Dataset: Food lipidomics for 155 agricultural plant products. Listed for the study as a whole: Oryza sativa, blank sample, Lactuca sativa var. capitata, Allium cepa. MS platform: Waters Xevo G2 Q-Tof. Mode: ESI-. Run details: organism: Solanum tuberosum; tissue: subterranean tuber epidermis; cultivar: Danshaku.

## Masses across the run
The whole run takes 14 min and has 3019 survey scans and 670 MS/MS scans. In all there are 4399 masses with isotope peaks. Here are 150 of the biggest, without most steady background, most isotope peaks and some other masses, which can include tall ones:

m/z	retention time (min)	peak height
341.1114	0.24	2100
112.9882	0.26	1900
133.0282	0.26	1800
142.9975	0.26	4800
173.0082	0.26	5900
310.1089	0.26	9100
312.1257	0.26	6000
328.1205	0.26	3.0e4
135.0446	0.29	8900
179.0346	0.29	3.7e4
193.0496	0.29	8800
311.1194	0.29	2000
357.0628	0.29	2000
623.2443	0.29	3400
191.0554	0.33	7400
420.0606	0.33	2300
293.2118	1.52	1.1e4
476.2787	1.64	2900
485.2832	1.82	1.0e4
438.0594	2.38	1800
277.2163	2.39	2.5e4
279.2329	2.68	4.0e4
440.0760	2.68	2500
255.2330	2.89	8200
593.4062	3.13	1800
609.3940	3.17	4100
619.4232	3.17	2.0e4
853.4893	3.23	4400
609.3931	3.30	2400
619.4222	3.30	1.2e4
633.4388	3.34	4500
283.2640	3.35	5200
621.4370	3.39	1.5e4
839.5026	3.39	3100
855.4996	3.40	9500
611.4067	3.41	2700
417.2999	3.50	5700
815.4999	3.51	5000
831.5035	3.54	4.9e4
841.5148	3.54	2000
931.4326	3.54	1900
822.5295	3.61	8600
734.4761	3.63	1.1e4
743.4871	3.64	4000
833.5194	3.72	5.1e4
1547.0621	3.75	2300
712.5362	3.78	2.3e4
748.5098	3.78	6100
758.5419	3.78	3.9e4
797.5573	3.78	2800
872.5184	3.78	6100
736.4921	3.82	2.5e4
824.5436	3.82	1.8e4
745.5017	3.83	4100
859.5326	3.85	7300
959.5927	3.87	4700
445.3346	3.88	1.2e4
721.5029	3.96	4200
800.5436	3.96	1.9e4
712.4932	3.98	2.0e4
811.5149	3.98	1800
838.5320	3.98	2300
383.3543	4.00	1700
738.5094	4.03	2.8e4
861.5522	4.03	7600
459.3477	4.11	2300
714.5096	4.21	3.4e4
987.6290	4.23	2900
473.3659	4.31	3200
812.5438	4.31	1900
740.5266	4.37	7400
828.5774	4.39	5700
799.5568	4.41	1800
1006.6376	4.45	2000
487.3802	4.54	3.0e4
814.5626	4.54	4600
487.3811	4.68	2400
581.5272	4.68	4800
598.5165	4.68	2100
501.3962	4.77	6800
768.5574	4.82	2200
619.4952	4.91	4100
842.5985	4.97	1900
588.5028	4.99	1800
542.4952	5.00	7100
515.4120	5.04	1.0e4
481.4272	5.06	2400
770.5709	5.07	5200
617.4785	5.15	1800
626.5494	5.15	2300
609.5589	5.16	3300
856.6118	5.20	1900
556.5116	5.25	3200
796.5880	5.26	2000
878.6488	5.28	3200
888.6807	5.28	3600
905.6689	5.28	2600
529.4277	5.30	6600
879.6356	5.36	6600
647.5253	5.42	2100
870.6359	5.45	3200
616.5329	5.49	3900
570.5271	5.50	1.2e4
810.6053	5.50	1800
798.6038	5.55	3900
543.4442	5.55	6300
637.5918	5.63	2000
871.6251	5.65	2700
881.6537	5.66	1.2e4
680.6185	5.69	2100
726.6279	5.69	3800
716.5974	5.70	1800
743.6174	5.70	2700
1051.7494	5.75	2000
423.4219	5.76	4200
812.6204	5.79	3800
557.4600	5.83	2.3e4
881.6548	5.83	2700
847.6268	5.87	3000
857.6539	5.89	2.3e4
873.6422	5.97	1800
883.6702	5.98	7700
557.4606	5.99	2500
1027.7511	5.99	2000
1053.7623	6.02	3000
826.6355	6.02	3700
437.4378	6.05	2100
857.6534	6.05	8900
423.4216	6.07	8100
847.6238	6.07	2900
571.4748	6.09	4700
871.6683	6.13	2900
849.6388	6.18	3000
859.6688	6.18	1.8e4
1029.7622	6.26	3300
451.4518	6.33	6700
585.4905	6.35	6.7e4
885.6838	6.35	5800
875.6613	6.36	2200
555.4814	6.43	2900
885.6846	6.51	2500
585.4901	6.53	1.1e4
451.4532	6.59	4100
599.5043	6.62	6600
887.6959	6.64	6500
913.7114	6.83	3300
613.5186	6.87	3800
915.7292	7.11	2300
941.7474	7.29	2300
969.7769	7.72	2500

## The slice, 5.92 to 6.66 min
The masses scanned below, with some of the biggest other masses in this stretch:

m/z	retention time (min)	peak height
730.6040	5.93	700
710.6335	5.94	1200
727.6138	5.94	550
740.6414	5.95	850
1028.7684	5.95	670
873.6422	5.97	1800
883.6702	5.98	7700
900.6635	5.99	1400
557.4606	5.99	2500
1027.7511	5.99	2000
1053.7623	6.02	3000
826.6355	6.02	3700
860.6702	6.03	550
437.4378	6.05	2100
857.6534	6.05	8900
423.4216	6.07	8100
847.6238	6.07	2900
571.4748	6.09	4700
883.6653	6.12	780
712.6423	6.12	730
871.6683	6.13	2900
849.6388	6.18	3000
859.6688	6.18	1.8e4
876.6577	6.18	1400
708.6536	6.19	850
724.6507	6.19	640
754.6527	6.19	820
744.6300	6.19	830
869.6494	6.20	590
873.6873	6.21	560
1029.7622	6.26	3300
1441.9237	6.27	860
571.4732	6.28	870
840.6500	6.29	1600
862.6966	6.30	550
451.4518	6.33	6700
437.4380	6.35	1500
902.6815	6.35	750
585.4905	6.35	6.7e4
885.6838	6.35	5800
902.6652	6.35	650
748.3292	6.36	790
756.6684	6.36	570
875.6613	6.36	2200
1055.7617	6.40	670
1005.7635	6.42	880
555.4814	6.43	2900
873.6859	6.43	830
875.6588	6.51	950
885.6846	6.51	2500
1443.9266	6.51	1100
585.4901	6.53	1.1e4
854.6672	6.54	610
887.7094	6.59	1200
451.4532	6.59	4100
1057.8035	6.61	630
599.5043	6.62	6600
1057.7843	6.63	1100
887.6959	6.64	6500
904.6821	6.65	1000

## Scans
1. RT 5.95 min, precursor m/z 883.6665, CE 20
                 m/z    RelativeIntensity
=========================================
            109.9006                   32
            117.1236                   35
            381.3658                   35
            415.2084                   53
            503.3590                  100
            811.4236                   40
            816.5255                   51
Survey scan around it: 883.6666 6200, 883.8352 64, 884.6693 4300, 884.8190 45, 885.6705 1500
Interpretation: Tentative composition C54H91O9-. This scan alone may not settle the call.

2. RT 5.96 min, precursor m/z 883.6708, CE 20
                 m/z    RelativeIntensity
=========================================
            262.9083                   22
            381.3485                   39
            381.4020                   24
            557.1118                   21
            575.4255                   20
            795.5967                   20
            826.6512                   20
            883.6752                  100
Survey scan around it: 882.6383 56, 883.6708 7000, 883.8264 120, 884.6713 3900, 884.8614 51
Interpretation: Tentative composition C54H91O9-. This scan alone may not settle the call. Some main peaks are unassigned, so the spectrum may be mixed.

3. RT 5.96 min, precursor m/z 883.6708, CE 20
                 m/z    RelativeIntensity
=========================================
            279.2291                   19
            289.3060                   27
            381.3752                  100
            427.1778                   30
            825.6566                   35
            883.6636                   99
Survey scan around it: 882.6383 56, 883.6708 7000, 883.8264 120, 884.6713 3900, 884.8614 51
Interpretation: Likely CCCCCC=CCC=CCCCCCCCC(=O)OCC1OC(OC2CCC3(C)C(=CCC4C3CCC3(C)C(C(C)CCC(CC)C(C)C)CCC43)C2)C(O)C(O)C1O or a close isomer (C53H90O7, [M+HCOO]-). This scan alone may not settle the call. (p = 0.72).
Peak formulas, by exact mass:
381.3752 C25H49O2-
427.1778 C24H27O7-
825.6566 C52H89O7- loss of C2H2O2
883.6636 C54H91O9- (precursor)

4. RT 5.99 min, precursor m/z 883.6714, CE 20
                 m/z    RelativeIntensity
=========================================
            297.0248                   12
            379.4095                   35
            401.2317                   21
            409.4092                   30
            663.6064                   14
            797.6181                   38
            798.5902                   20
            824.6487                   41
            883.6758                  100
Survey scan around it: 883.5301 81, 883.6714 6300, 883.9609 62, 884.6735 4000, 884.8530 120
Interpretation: Likely CCCCCC=CCC=CCCCCCCCC(=O)OCC1OC(OC2CCC3(C)C(=CCC4C3CCC3(C)C(C(C)CCC(CC)C(C)C)CCC43)C2)C(O)C(O)C1O or a close isomer (C53H90O7, [M+HCOO]-). This scan alone may not settle the call. (p = 0.72).
Peak formulas, by exact mass:
297.0248 C12H9O9-
401.2317 C24H33O5-
409.4092 C27H53O2-
663.6064 C46H79O2-
883.6758 C54H91O9- (precursor)

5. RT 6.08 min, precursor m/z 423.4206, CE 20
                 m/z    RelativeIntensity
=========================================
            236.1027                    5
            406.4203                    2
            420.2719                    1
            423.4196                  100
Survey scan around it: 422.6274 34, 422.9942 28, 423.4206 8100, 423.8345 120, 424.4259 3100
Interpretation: Tentative composition C28H55O2-.

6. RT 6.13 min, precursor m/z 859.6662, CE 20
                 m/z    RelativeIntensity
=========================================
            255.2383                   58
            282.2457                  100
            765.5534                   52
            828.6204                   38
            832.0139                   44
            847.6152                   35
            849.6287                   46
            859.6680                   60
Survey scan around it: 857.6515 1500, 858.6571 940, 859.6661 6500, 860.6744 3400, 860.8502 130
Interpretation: Tentative composition C52H91O9-. This scan alone may not settle the call. Some main peaks are unassigned, so the spectrum may be mixed.

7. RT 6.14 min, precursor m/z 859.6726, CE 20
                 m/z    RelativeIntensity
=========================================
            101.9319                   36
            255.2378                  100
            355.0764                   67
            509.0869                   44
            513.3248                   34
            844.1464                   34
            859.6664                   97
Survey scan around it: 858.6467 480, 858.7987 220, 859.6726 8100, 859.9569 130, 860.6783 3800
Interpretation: Tentative composition C52H91O9-. This scan alone may not settle the call. Some main peaks are unassigned, so the spectrum may be mixed.

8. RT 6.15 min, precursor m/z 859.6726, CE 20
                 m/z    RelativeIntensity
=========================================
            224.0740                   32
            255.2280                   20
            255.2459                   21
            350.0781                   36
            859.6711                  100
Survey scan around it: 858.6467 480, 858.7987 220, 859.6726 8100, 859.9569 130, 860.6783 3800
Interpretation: Tentative composition C52H91O9-. This scan alone may not settle the call.

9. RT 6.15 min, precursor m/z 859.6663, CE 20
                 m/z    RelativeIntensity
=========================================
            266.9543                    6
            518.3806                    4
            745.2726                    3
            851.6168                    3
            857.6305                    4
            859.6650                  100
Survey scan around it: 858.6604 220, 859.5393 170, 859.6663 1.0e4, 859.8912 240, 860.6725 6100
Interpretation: Tentative composition C52H91O9-. This scan alone may not settle the call.

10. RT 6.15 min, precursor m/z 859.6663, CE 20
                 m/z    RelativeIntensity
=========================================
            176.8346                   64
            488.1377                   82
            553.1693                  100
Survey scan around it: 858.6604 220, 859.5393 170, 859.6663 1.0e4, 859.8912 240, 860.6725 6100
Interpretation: Tentative composition C52H91O9-. This scan alone may not settle the call.

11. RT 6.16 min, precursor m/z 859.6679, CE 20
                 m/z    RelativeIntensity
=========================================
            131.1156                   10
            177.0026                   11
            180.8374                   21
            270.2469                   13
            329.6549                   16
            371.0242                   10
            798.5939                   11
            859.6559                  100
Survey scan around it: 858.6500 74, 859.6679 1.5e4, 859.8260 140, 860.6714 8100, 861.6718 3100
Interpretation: Tentative composition C52H91O9-. This scan alone may not settle the call.

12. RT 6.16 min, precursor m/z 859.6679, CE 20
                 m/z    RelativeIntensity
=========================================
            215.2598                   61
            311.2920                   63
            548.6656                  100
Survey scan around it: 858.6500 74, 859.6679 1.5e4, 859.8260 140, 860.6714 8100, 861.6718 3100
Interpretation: Tentative composition C52H91O9-. This scan alone may not settle the call.

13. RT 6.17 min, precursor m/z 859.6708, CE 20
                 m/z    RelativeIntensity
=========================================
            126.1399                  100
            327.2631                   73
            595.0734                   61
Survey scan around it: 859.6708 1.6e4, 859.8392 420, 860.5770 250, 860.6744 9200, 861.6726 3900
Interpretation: Tentative composition C52H91O9-. This scan alone may not settle the call.

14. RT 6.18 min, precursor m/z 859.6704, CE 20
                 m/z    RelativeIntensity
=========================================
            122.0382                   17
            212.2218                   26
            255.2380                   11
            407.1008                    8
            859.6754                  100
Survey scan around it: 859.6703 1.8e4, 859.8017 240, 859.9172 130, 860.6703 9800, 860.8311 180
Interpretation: Tentative composition C52H91O9-. This scan alone may not settle the call.

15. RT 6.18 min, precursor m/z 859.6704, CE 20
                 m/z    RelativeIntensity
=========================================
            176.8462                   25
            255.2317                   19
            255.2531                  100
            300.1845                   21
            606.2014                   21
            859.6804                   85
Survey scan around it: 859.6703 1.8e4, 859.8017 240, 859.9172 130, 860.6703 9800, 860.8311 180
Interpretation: Tentative composition C52H91O9-. This scan alone may not settle the call. Some main peaks are unassigned, so the spectrum may be mixed.

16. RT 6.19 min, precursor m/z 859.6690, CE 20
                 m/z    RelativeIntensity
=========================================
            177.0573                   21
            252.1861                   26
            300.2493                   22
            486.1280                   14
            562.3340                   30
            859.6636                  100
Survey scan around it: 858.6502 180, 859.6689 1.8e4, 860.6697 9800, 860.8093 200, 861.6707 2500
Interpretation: Tentative composition C52H91O9-. This scan alone may not settle the call.

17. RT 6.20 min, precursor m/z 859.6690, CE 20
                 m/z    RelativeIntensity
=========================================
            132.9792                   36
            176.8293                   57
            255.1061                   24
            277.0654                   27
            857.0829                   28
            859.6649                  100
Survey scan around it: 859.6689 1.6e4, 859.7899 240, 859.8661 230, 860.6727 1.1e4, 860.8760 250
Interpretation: Tentative composition C52H91O9-. This scan alone may not settle the call.

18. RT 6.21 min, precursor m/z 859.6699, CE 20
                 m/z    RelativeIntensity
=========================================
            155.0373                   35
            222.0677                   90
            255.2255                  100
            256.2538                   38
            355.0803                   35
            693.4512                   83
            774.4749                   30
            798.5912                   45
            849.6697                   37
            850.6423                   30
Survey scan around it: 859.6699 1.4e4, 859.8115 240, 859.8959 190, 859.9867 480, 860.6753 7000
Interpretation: Tentative composition C52H91O9-. This scan alone may not settle the call.

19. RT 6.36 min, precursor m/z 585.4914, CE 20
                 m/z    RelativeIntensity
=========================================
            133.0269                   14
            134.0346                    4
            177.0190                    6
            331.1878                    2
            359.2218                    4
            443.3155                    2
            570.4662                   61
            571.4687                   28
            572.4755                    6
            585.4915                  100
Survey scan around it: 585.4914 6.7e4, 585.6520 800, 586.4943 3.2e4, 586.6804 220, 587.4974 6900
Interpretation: [M-H]- of C38H66O4; a weak lead is octacosyl (E)-3-(4-hydroxy-3-methoxyphenyl)prop-2-enoate, CCCCCCCCCCCCCCCCCCCCCCCCCCCCOC(=O)C=Cc1ccc(O)c(OC)c1 or something close to it. (p = 0.53). Likely class: Cinnamic acids and derivatives.
Peak formulas, by exact mass:
177.0190 C9H5O4-
359.2218 C22H31O4-
585.4915 C38H65O4- (precursor)

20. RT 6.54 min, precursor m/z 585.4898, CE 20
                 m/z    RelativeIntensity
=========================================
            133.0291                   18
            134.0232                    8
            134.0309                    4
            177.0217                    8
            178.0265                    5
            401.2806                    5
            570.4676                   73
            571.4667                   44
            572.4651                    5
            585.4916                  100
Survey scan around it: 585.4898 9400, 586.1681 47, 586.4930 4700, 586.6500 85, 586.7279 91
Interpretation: Likely formula C38H66O4 ([M-H]-, ion C38H65O4-). This scan alone may not settle the call. (p = 0.74).
Chance of each structure for C38H66O4 [M-H]-:
octacosyl (E)-3-(4-hydroxy-3-methoxyphenyl)prop-2-enoate, CCCCCCCCCCCCCCCCCCCCCCCCCCCCOC(=O)C=Cc1ccc(O)c(OC)c1, p=15%
Erythrinasinate A, CCCCCCCCCCCCCCCCCCCCCCCCCCCCOC(=O)C=Cc1ccc(OC)c(O)c1, p=3%
not listed, p=82%
Peak formulas, by exact mass:
133.0291 C8H5O2-
585.4916 C38H65O4- (precursor)

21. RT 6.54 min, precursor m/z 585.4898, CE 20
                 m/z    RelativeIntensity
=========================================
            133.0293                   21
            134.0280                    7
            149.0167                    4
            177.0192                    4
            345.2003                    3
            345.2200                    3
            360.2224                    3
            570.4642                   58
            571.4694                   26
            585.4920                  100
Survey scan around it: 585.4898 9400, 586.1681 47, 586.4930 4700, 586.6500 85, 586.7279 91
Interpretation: Likely formula C38H66O4 ([M-H]-, ion C38H65O4-). This scan alone may not settle the call. (p = 0.74).
Chance of each structure for C38H66O4 [M-H]-:
octacosyl (E)-3-(4-hydroxy-3-methoxyphenyl)prop-2-enoate, CCCCCCCCCCCCCCCCCCCCCCCCCCCCOC(=O)C=Cc1ccc(O)c(OC)c1, p=15%
Erythrinasinate A, CCCCCCCCCCCCCCCCCCCCCCCCCCCCOC(=O)C=Cc1ccc(OC)c(O)c1, p=3%
not listed, p=82%
Peak formulas, by exact mass:
133.0293 C8H5O2-
177.0192 C9H5O4-
585.4920 C38H65O4- (precursor)

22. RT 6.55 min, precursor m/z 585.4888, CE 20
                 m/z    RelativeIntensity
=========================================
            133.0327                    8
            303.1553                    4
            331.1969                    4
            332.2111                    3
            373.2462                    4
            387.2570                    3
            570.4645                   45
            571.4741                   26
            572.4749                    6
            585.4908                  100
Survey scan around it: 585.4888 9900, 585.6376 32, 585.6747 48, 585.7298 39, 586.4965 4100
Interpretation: Likely formula C38H66O4 ([M-H]-, ion C38H65O4-). (p = 0.80).
Chance of each structure for C38H66O4 [M-H]-:
octacosyl (E)-3-(4-hydroxy-3-methoxyphenyl)prop-2-enoate, CCCCCCCCCCCCCCCCCCCCCCCCCCCCOC(=O)C=Cc1ccc(O)c(OC)c1, p=20%
Erythrinasinate A, CCCCCCCCCCCCCCCCCCCCCCCCCCCCOC(=O)C=Cc1ccc(OC)c(O)c1, p=4%
not listed, p=76%
Peak formulas, by exact mass:
387.2570 C24H35O4- loss of C14H30
571.4741 C37H63O4- loss of CH2
585.4908 C38H65O4- (precursor)

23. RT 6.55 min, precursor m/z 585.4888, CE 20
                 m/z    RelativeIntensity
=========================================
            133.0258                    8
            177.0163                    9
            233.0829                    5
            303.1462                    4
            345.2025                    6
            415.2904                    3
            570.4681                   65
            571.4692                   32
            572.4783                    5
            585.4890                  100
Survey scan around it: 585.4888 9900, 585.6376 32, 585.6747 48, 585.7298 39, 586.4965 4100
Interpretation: Likely formula C38H66O4 ([M-H]-, ion C38H65O4-). This scan alone may not settle the call. (p = 0.74).
Chance of each structure for C38H66O4 [M-H]-:
octacosyl (E)-3-(4-hydroxy-3-methoxyphenyl)prop-2-enoate, CCCCCCCCCCCCCCCCCCCCCCCCCCCCOC(=O)C=Cc1ccc(O)c(OC)c1, p=15%
Erythrinasinate A, CCCCCCCCCCCCCCCCCCCCCCCCCCCCOC(=O)C=Cc1ccc(OC)c(O)c1, p=3%
not listed, p=82%
Peak formulas, by exact mass:
233.0829 C13H13O4-
585.4890 C38H65O4- (precursor)

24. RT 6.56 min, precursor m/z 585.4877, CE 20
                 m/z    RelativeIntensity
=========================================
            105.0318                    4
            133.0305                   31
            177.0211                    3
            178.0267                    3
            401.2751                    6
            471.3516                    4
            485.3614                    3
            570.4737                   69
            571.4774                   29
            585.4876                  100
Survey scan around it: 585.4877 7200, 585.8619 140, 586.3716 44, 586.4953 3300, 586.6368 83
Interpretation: Tentative composition C38H65O4-. This scan alone may not settle the call.

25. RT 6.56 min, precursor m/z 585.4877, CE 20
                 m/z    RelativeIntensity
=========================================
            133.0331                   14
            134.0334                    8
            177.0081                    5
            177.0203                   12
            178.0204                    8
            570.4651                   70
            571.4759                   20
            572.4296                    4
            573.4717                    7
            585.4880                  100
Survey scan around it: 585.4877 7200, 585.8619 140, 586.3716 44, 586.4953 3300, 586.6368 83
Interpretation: Likely formula C38H66O4 ([M-H]-, ion C38H65O4-). This scan alone may not settle the call. (p = 0.74).
Chance of each structure for C38H66O4 [M-H]-:
octacosyl (E)-3-(4-hydroxy-3-methoxyphenyl)prop-2-enoate, CCCCCCCCCCCCCCCCCCCCCCCCCCCCOC(=O)C=Cc1ccc(O)c(OC)c1, p=15%
Erythrinasinate A, CCCCCCCCCCCCCCCCCCCCCCCCCCCCOC(=O)C=Cc1ccc(OC)c(O)c1, p=3%
not listed, p=82%
Peak formulas, by exact mass:
177.0203 C9H5O4-
571.4759 C37H63O4- loss of CH2
585.4880 C38H65O4- (precursor)

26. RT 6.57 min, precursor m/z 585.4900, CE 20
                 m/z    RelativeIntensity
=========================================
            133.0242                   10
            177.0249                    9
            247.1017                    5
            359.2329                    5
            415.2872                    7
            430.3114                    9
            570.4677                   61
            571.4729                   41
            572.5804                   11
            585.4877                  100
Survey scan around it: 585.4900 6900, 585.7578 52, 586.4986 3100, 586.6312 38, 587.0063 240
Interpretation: Likely formula C38H66O4 ([M-H]-, ion C38H65O4-). This scan alone may not settle the call. (p = 0.74).
Chance of each structure for C38H66O4 [M-H]-:
octacosyl (E)-3-(4-hydroxy-3-methoxyphenyl)prop-2-enoate, CCCCCCCCCCCCCCCCCCCCCCCCCCCCOC(=O)C=Cc1ccc(O)c(OC)c1, p=15%
Erythrinasinate A, CCCCCCCCCCCCCCCCCCCCCCCCCCCCOC(=O)C=Cc1ccc(OC)c(O)c1, p=3%
not listed, p=82%
Peak formulas, by exact mass:
415.2872 C26H39O4- loss of C12H26
571.4729 C37H63O4- loss of CH2
585.4877 C38H65O4- (precursor)

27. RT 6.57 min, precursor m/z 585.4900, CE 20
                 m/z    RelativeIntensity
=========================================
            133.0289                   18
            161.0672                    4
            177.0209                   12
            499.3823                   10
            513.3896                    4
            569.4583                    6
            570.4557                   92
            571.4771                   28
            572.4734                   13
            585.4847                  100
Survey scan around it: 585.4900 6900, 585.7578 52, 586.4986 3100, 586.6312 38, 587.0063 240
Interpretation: Tentative composition C38H65O4-. This scan alone may not settle the call.

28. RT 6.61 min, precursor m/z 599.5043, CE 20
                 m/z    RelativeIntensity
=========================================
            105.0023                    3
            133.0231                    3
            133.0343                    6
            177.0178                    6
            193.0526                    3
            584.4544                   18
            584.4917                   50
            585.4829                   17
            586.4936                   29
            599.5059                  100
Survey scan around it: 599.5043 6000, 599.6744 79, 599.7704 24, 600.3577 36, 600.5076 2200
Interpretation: Tentative composition C39H67O4-.

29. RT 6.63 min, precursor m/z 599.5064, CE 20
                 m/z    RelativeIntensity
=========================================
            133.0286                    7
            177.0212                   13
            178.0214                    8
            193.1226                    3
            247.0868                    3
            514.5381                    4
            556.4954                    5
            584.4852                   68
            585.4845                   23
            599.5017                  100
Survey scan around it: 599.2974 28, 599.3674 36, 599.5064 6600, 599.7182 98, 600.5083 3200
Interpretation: Tentative composition C39H67O4-. (p = 0.56).
Chance of each structure for C39H68O4 [M-H]-:
nonacosyl 3-(4-hydroxy-3-methoxyphenyl)prop-2-enoate, CCCCCCCCCCCCCCCCCCCCCCCCCCCCCOC(=O)C=Cc1ccc(O)c(OC)c1, p=16%
not listed, p=84%
Peak formulas, by exact mass:
133.0286 C8H5O2-
193.1226 C12H17O2-
585.4845 C38H65O4- loss of CH2
599.5017 C39H67O4- (precursor)

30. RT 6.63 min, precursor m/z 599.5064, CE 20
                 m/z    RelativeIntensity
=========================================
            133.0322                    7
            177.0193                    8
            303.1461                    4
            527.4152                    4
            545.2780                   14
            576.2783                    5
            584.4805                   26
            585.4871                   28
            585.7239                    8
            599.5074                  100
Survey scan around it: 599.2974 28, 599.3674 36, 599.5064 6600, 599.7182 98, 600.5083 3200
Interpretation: Tentative composition C39H67O4-. (p = 0.54).
Chance of each structure for C39H68O4 [M-H]-:
nonacosyl 3-(4-hydroxy-3-methoxyphenyl)prop-2-enoate, CCCCCCCCCCCCCCCCCCCCCCCCCCCCCOC(=O)C=Cc1ccc(O)c(OC)c1, p=15%
not listed, p=85%
Peak formulas, by exact mass:
177.0193 C9H5O4-
527.4152 C34H55O4- loss of C5H12
585.4871 C38H65O4- loss of CH2
599.5074 C39H67O4- (precursor)

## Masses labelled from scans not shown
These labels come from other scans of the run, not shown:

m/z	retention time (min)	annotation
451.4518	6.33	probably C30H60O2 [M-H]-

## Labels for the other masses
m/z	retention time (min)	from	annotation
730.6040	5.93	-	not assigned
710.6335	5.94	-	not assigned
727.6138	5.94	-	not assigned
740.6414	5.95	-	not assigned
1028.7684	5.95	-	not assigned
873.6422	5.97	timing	probably [M+Cl]- of the molecule that gives 883.6702 (C53H90O7)
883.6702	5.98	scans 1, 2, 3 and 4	likely CCCCCC=CCC=CCCCCCCCC(=O)OCC1OC(OC2CCC3(C)C(=CCC4C3CCC3(C)C(C(C)CCC(CC)C(C)C)CCC43)C2)C(O)C(O)C1O or an isomer, C53H90O7 [M+HCOO]-
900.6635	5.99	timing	probably [M+NO3]- of the molecule that gives 883.6702 (C53H90O7)
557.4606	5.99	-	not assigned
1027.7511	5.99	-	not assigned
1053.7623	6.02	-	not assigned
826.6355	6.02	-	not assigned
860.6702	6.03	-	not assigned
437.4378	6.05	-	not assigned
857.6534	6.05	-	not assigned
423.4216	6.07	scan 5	tentatively C28H55O2-
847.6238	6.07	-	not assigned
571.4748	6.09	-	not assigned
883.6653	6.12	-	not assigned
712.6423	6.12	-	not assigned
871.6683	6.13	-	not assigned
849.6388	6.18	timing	probably [M+Cl]- of the molecule that gives 859.6688 (tentatively C51H90O7)
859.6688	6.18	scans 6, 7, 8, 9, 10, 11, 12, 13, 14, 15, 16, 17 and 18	tentatively C52H91O9- (the spectrum may be mixed), which with 849.6388 and 876.6577 fits [M+HCOO]- of C51H90O7
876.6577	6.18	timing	probably [M+NO3]- of the molecule that gives 859.6688 (tentatively C51H90O7)
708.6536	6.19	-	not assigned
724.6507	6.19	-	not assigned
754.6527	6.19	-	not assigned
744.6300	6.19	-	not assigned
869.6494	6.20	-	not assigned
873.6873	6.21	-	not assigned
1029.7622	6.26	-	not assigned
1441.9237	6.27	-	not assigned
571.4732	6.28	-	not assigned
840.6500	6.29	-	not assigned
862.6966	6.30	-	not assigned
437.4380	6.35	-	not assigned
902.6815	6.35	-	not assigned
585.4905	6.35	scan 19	tentatively octacosyl (E)-3-(4-hydroxy-3-methoxyphenyl)prop-2-enoate or an isomer, C38H66O4 [M-H]-
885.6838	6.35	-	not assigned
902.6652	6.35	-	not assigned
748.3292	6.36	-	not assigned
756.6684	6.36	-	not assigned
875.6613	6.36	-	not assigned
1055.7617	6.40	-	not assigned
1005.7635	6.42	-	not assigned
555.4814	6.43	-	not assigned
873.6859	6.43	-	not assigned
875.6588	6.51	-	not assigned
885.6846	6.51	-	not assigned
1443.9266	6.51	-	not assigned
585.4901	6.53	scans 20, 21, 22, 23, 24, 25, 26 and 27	probably C38H66O4 [M-H]-
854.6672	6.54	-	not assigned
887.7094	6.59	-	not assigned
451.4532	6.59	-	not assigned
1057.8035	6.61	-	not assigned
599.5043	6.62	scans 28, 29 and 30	tentatively C39H67O4-
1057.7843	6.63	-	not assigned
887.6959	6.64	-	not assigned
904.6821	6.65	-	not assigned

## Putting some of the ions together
- At 5.98 min, 3 masses probably come from one molecule, likely CCCCCC=CCC=CCCCCCCCC(=O)OCC1OC(OC2CCC3(C)C(=CCC4C3CCC3(C)C(C(C)CCC(CC)C(C)C)CCC43)C2)C(O)C(O)C1O or an isomer (C53H90O7): 883.6702 [M+HCOO]-, 873.6422 [M+Cl]- and 900.6635 [M+NO3]-.
- At 6.18 min, 3 masses probably come from one molecule, C51H90O7: 859.6688 [M+HCOO]-, 849.6388 [M+Cl]- and 876.6577 [M+NO3]-.